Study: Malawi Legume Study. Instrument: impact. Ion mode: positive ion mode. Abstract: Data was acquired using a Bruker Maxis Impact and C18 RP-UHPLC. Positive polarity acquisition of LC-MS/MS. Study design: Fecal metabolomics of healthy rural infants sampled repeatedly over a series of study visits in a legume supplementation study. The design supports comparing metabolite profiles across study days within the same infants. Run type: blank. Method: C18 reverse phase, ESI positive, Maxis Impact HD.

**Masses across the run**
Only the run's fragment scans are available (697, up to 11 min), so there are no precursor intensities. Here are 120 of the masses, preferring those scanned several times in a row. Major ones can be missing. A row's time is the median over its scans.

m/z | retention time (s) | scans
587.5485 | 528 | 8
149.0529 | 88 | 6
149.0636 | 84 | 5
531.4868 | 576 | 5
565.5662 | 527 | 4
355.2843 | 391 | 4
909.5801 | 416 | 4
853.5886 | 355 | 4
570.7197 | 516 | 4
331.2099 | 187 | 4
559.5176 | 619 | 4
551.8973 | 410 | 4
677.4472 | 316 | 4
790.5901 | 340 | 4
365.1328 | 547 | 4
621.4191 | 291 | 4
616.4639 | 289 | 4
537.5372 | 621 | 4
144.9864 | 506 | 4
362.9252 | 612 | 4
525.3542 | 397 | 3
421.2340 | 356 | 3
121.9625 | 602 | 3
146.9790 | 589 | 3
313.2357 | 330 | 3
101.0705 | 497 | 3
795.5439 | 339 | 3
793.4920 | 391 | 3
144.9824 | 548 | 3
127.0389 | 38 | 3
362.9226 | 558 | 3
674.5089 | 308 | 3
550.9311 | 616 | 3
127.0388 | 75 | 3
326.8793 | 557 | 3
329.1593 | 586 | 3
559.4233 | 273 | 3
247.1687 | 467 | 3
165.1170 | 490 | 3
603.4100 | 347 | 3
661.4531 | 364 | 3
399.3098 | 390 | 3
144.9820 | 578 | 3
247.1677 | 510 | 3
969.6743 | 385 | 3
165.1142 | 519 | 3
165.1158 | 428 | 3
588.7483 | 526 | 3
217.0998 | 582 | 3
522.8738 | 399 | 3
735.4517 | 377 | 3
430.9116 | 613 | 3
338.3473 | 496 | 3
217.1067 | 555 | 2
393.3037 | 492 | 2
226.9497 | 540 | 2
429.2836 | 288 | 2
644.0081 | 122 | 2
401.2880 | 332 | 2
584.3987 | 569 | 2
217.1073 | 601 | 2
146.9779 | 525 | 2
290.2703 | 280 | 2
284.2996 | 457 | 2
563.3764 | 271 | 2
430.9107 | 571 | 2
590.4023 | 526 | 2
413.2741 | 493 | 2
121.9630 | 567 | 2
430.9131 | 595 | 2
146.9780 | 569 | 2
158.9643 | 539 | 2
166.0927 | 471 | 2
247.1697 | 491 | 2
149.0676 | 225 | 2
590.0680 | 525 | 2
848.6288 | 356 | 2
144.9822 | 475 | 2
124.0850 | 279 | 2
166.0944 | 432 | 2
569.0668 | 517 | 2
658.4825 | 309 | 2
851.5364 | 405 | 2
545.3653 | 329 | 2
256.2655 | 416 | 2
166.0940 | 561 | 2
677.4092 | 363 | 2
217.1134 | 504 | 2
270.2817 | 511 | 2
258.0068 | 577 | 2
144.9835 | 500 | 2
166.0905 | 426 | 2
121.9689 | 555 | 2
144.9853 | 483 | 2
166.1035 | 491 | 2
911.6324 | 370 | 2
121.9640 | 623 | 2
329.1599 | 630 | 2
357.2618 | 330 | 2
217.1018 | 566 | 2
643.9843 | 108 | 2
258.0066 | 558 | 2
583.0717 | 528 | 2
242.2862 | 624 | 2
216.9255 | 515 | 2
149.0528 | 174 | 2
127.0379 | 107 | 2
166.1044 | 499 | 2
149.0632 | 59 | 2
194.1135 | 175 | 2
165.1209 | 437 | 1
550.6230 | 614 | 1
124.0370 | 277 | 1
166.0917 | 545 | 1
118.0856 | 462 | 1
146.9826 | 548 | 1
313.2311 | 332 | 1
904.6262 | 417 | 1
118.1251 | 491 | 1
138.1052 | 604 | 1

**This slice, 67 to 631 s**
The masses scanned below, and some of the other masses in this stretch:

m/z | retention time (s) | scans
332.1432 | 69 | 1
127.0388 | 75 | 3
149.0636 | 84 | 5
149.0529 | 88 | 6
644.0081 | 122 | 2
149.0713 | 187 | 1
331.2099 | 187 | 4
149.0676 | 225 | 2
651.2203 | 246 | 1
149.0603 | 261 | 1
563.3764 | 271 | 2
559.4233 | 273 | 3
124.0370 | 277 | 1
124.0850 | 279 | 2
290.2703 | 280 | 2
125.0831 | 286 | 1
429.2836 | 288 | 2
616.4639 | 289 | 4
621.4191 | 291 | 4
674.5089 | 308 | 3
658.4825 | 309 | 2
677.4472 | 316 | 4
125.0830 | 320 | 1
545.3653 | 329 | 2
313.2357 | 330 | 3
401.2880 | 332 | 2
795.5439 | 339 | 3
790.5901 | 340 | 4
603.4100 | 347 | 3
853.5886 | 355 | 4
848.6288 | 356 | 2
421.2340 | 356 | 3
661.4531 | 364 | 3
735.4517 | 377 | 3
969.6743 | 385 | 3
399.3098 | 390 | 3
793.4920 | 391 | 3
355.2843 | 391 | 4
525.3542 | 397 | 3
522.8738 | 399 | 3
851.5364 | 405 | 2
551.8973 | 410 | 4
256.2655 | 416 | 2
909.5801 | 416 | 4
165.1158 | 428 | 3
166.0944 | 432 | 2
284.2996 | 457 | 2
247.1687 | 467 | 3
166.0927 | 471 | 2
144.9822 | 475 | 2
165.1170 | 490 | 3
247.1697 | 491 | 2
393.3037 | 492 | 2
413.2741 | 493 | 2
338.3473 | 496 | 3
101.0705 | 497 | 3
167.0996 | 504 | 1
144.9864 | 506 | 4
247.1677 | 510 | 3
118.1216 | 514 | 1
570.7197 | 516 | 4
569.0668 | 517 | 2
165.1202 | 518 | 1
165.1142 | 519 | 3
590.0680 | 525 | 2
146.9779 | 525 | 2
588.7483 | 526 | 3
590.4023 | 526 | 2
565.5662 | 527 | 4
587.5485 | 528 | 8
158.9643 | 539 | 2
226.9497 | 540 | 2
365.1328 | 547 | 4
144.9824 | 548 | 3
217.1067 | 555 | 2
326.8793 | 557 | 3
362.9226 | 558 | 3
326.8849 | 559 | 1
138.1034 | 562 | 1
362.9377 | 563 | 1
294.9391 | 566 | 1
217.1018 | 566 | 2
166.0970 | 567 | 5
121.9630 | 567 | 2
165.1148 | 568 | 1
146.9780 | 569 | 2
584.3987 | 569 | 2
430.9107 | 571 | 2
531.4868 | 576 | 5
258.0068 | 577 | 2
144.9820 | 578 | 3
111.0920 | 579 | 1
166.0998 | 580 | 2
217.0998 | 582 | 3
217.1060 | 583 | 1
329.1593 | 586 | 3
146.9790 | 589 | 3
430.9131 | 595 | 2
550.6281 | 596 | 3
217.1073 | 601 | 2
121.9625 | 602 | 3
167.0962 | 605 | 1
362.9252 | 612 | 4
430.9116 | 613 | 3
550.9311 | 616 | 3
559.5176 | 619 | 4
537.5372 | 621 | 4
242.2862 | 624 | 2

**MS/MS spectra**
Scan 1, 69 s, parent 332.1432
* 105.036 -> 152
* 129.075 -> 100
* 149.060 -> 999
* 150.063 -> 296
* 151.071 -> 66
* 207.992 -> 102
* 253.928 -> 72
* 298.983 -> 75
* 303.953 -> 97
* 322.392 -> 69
Formula candidates: C13H22N3O7+ 0.09.

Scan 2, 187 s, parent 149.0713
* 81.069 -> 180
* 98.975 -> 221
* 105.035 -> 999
Ion formula probably C8H9N2O+. This scan alone may not settle the call.

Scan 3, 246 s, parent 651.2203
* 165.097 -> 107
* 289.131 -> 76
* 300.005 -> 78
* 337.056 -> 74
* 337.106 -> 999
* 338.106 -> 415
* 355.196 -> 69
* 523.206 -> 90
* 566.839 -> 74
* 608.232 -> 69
Ion formula probably C36H36NaO10+.
Annotated peaks: 337.056 C15H13O9+; 523.206 C31H32NaO6+

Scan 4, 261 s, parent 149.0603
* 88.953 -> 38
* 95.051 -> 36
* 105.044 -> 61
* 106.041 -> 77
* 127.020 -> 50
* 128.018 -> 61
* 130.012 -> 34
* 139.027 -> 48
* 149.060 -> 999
Ion formula probably C9H9O2+.

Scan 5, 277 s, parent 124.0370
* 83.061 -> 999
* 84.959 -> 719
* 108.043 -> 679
Ion formula probably C4H7NNaO2+.

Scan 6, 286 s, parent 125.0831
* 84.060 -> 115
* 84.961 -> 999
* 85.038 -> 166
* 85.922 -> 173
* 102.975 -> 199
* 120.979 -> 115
Likely inorganic or metal-containing ion.

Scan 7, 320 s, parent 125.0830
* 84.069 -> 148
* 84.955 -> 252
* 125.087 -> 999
Ion formula probably C5H9N4+. This scan alone may not settle the call.

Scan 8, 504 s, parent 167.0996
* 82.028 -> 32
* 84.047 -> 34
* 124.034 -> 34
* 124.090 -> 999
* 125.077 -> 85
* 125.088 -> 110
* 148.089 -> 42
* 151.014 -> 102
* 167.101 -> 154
Ion formula probably C8H12N3O+. The selected precursor is its M+1 isotope peak.

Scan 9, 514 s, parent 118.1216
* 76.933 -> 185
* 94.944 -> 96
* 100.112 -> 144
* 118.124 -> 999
Composition C6H16NO+; not identified further.

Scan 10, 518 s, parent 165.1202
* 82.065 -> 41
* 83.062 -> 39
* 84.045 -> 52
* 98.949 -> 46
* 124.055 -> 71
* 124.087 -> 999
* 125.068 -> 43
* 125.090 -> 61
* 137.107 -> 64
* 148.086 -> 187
Ion formula probably C9H14N3+. The selected precursor is its M+1 isotope peak.

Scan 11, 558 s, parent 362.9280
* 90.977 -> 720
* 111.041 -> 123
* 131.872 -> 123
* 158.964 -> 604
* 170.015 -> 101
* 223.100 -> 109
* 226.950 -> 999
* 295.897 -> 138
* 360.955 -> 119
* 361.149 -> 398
Likely salt cluster ion. This scan alone may not settle the call.

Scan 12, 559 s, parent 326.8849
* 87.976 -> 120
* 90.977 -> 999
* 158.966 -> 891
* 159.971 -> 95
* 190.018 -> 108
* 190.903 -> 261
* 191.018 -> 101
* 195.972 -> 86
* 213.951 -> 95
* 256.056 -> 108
Likely inorganic or metal-containing ion. This scan alone may not settle the call.

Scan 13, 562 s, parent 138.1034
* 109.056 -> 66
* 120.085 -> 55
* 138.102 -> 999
Ion formula probably C7H12N3+. This scan alone may not settle the call.

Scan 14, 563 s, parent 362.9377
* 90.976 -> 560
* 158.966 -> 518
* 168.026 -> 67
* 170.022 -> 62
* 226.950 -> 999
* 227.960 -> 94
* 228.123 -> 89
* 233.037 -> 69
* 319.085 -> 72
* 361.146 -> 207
Likely inorganic or metal-containing ion.

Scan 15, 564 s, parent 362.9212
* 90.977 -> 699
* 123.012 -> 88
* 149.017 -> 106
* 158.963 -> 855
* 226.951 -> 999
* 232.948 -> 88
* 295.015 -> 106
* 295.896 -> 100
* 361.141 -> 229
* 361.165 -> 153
Likely inorganic or metal-containing ion.

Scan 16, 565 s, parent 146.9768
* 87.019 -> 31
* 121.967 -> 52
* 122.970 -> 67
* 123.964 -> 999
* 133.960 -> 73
Likely inorganic or metal-containing ion.

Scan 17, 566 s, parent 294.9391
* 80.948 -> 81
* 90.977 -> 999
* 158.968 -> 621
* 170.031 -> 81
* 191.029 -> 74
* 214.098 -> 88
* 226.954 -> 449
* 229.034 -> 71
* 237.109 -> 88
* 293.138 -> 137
Likely salt cluster ion.

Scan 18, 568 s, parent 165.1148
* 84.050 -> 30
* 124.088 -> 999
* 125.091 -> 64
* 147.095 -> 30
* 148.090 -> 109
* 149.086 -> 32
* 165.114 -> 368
Formula candidates: C8H13N4+ 0.59.

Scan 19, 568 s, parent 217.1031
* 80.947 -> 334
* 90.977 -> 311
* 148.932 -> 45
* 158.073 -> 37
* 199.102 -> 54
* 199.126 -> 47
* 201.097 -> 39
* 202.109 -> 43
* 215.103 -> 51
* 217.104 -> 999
Likely inorganic or metal-containing ion.

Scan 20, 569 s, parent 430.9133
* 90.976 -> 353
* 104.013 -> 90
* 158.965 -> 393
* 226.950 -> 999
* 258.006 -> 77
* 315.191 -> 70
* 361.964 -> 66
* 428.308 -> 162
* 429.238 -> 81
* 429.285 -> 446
Likely salt cluster ion.

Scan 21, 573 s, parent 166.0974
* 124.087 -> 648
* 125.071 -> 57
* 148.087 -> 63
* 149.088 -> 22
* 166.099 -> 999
Likely formula C8H11N3O ([M+H]+, ion C8H12N3O+). This scan alone may not settle the call.
Annotated peaks: 124.087 C6H10N3+ loss of C2H2O; 125.071 C6H9N2O+ loss of C2H3N; 148.087 C8H10N3+ loss of H2O; 166.099 precursor

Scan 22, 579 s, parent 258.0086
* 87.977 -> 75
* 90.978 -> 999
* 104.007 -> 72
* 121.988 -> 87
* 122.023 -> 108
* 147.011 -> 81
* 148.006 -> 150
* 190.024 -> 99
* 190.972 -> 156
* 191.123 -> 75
Likely inorganic or metal-containing ion.

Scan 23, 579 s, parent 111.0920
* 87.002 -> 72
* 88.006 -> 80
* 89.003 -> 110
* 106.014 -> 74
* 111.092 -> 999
Ion formula probably C6H11N2+.

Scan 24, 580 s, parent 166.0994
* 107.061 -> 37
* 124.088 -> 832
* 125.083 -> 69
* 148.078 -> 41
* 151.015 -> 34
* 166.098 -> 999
Likely formula C8H11N3O ([M+H]+, ion C8H12N3O+).
Annotated peaks: 107.061 C6H7N2+ loss of C2H5NO; 124.088 C6H10N3+ loss of C2H2O; 166.098 precursor
Ranked candidates for C8H11N3O [M+H]+: CC(=O)Nc1ccc(C)c(N)n1 (in silico) 0.08; N-(2,4-diaminophenyl)acetamide, CC(=O)Nc1ccc(N)cc1N 0.08; CC(=O)Nc1nc(N)ccc1C (in silico) 0.04; CC(=O)Nc1cc(C)cc(N)n1 (in silico) 0.04; other 0.76

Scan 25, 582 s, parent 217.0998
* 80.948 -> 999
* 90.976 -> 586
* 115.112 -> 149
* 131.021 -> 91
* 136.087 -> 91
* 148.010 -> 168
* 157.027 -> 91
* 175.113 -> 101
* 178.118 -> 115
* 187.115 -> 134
Likely inorganic or metal-containing ion. This scan alone may not settle the call.

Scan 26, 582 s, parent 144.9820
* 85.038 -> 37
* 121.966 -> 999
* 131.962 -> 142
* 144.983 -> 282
Likely inorganic or metal-containing ion.

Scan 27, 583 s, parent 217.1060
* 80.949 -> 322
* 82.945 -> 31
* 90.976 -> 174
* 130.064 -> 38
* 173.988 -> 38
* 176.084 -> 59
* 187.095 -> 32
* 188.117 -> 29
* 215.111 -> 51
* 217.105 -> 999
Likely inorganic or metal-containing ion.

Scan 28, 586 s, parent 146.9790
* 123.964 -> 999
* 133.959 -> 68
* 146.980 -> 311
Likely inorganic or metal-containing ion.

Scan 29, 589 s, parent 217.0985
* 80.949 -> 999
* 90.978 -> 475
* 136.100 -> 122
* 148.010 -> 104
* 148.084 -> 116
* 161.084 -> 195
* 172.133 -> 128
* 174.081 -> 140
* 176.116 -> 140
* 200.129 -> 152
Likely inorganic or metal-containing ion. This scan alone may not settle the call.

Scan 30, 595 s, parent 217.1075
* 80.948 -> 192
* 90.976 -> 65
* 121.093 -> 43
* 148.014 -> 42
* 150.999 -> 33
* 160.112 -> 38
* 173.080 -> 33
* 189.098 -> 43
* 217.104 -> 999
Likely inorganic or metal-containing ion. This scan alone may not settle the call.

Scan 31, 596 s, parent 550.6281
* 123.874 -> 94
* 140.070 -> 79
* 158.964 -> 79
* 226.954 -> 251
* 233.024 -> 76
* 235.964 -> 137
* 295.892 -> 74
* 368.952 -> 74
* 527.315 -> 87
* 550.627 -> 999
Ion formula probably C38H80N+.

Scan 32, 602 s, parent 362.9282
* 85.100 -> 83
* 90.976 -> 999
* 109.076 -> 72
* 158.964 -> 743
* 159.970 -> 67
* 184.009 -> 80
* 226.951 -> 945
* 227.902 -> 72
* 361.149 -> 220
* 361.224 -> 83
Likely salt cluster ion.

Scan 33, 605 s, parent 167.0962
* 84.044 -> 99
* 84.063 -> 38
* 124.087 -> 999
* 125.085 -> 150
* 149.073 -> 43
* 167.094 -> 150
Losses from the precursor: C2H2O to 125.085.

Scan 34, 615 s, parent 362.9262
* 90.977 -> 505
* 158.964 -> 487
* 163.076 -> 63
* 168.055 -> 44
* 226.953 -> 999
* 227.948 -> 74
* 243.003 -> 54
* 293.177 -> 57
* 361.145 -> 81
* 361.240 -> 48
Likely salt cluster ion.

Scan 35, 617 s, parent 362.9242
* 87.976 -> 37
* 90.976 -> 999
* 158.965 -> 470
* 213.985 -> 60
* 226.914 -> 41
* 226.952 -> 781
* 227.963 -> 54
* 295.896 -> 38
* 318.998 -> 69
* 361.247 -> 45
Likely salt cluster ion.

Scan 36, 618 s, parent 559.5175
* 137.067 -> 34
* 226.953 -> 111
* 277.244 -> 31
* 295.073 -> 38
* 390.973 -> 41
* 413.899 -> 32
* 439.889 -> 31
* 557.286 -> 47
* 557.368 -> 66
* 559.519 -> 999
Ion formula probably C34H68N2NaO2+. This ion alone may not settle the call.

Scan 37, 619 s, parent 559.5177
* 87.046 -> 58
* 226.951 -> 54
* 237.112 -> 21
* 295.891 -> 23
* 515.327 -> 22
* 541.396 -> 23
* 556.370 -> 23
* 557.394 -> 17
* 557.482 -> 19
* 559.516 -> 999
Ion formula probably C34H68N2NaO2+. This ion alone may not settle the call.

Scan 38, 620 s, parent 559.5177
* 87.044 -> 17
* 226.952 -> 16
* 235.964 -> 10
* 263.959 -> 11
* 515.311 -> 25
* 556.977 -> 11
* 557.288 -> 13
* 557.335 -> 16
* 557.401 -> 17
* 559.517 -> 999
Ion formula probably C34H68N2NaO2+. This ion alone may not settle the call.

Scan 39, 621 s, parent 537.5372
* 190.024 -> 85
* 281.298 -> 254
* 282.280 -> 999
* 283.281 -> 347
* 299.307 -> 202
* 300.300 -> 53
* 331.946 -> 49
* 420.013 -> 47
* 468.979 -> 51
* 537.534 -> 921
[M+H]+ of C34H68N2O2; a weak lead is N-[2-(hexadecanoylamino)ethyl]hexadecanamide, CCCCCCCCCCCCCCCC(=O)NCCNC(=O)CCCCCCCCCCCCCCC or something close to it. Class: Fatty Acyls.
Annotated peaks: 281.298 C18H37N2+; 282.280 C18H36NO+; 299.307 C18H39N2O+; 537.534 precursor

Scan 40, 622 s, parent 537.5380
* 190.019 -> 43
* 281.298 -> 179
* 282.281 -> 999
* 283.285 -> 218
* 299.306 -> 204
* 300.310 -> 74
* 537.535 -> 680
[M+H]+ of C34H68N2O2; a weak lead is N-[2-(hexadecanoylamino)ethyl]hexadecanamide, CCCCCCCCCCCCCCCC(=O)NCCNC(=O)CCCCCCCCCCCCCCC or something close to it. This scan alone may not settle the call.
Annotated peaks: 282.281 C18H36NO+; 299.306 C18H39N2O+; 537.535 precursor

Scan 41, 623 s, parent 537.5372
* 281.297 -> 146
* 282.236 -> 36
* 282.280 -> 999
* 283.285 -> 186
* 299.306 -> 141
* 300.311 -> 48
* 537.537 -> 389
[M+H]+ of C34H68N2O2; a weak lead is N-[2-(hexadecanoylamino)ethyl]hexadecanamide, CCCCCCCCCCCCCCCC(=O)NCCNC(=O)CCCCCCCCCCCCCCC or something close to it. Class: Fatty Acyls.
Annotated peaks: 281.297 C18H37N2+; 282.280 C18H36NO+; 299.306 C18H39N2O+; 537.537 precursor

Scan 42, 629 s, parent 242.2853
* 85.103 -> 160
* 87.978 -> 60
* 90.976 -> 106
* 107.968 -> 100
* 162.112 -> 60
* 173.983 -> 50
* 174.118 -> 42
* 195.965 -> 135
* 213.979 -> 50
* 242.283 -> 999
Ion formula probably C16H36N+.

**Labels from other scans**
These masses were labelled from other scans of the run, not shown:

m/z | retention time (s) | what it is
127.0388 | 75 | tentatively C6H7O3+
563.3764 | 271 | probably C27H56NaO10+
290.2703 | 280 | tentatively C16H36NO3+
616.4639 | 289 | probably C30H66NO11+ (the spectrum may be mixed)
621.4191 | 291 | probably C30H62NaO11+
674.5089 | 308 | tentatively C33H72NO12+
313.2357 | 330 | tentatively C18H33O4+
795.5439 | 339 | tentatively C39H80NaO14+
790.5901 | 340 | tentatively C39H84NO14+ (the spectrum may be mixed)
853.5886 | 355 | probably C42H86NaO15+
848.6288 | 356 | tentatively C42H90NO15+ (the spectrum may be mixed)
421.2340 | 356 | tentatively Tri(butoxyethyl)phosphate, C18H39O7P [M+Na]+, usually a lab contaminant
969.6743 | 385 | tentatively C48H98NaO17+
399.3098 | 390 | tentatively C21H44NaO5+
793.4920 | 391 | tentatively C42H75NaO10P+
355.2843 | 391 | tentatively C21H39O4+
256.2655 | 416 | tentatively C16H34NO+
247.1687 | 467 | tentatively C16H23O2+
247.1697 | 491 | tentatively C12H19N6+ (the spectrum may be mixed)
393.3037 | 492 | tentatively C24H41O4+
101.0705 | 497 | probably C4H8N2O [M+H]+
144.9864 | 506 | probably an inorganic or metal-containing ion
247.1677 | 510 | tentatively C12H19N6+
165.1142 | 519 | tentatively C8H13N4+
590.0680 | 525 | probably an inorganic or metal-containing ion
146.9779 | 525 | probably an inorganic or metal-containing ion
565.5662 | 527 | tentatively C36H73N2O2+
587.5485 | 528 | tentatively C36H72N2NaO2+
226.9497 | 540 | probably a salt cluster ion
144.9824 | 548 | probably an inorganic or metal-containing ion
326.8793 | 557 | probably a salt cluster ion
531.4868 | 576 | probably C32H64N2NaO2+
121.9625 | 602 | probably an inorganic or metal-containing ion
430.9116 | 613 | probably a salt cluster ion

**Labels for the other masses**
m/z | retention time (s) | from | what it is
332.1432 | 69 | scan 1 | not assigned
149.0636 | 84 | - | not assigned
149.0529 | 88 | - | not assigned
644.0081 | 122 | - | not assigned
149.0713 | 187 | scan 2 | tentatively C8H9N2O+
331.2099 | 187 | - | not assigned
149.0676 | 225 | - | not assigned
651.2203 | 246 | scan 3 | tentatively C36H36NaO10+
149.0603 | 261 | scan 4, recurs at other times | tentatively C9H9O2+ (perhaps background, or a peak's tail)
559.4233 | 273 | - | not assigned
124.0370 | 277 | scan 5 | tentatively C4H7NNaO2+
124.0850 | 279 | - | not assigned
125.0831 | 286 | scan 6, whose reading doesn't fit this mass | not assigned
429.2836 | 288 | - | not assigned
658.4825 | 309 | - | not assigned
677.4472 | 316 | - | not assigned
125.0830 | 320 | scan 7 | tentatively C5H9N4+
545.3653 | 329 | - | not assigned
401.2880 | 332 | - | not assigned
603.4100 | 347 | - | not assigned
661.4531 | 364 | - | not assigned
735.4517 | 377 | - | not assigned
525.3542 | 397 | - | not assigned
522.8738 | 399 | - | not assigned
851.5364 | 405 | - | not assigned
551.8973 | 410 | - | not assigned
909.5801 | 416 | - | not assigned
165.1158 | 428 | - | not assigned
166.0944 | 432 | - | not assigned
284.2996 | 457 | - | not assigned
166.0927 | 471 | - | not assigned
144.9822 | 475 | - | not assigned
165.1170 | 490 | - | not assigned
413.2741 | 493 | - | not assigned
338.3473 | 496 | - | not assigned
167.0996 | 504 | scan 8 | perhaps an isotope peak of C8H12N3O+
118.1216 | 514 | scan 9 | probably C6H16NO+
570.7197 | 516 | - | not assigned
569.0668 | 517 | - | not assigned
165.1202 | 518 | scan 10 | perhaps an isotope peak of C9H14N3+
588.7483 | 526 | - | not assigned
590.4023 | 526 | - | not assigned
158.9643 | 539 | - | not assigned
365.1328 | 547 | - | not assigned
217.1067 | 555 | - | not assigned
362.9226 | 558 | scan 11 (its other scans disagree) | probably a salt cluster ion
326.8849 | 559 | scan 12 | probably an inorganic or metal-containing ion
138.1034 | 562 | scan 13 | tentatively C7H12N3+
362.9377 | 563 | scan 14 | probably an inorganic or metal-containing ion
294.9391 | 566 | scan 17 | probably a salt cluster ion
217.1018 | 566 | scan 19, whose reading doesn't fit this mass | not assigned
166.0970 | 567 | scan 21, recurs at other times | probably C8H11N3O [M+H]+ (perhaps background, or a peak's tail)
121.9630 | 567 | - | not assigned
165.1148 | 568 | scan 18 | not assigned
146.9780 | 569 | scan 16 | probably an inorganic or metal-containing ion
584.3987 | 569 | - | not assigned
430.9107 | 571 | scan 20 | probably a salt cluster ion
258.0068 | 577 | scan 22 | probably an inorganic or metal-containing ion
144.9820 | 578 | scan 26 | probably an inorganic or metal-containing ion
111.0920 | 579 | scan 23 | tentatively C6H11N2+
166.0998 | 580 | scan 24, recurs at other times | probably C8H11N3O [M+H]+ (perhaps background, or a peak's tail)
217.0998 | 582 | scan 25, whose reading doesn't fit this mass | not assigned
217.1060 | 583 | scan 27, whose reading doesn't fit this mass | not assigned
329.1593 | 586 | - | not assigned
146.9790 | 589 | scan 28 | probably an inorganic or metal-containing ion
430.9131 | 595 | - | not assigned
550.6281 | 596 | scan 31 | tentatively C38H80N+
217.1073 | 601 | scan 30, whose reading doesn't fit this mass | not assigned
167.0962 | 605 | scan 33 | not assigned
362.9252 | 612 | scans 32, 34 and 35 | probably a salt cluster ion
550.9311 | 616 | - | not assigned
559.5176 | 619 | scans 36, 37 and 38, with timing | probably [M+Na]+ of the molecule that gives 537.5372 (tentatively N-[2-(hexadecanoylamino)ethyl]hexadecanamide or an isomer), usually a lab contaminant
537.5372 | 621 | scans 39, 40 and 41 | tentatively N-[2-(hexadecanoylamino)ethyl]hexadecanamide or an isomer, C34H68N2O2 [M+H]+, usually a lab contaminant
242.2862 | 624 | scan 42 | tentatively C16H36N+

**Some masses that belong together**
- At 621 s, 2 masses probably come from one molecule, tentatively N-[2-(hexadecanoylamino)ethyl]hexadecanamide or an isomer (C34H68N2O2), usually a lab contaminant: 537.5372 [M+H]+ and 559.5176 [M+Na]+.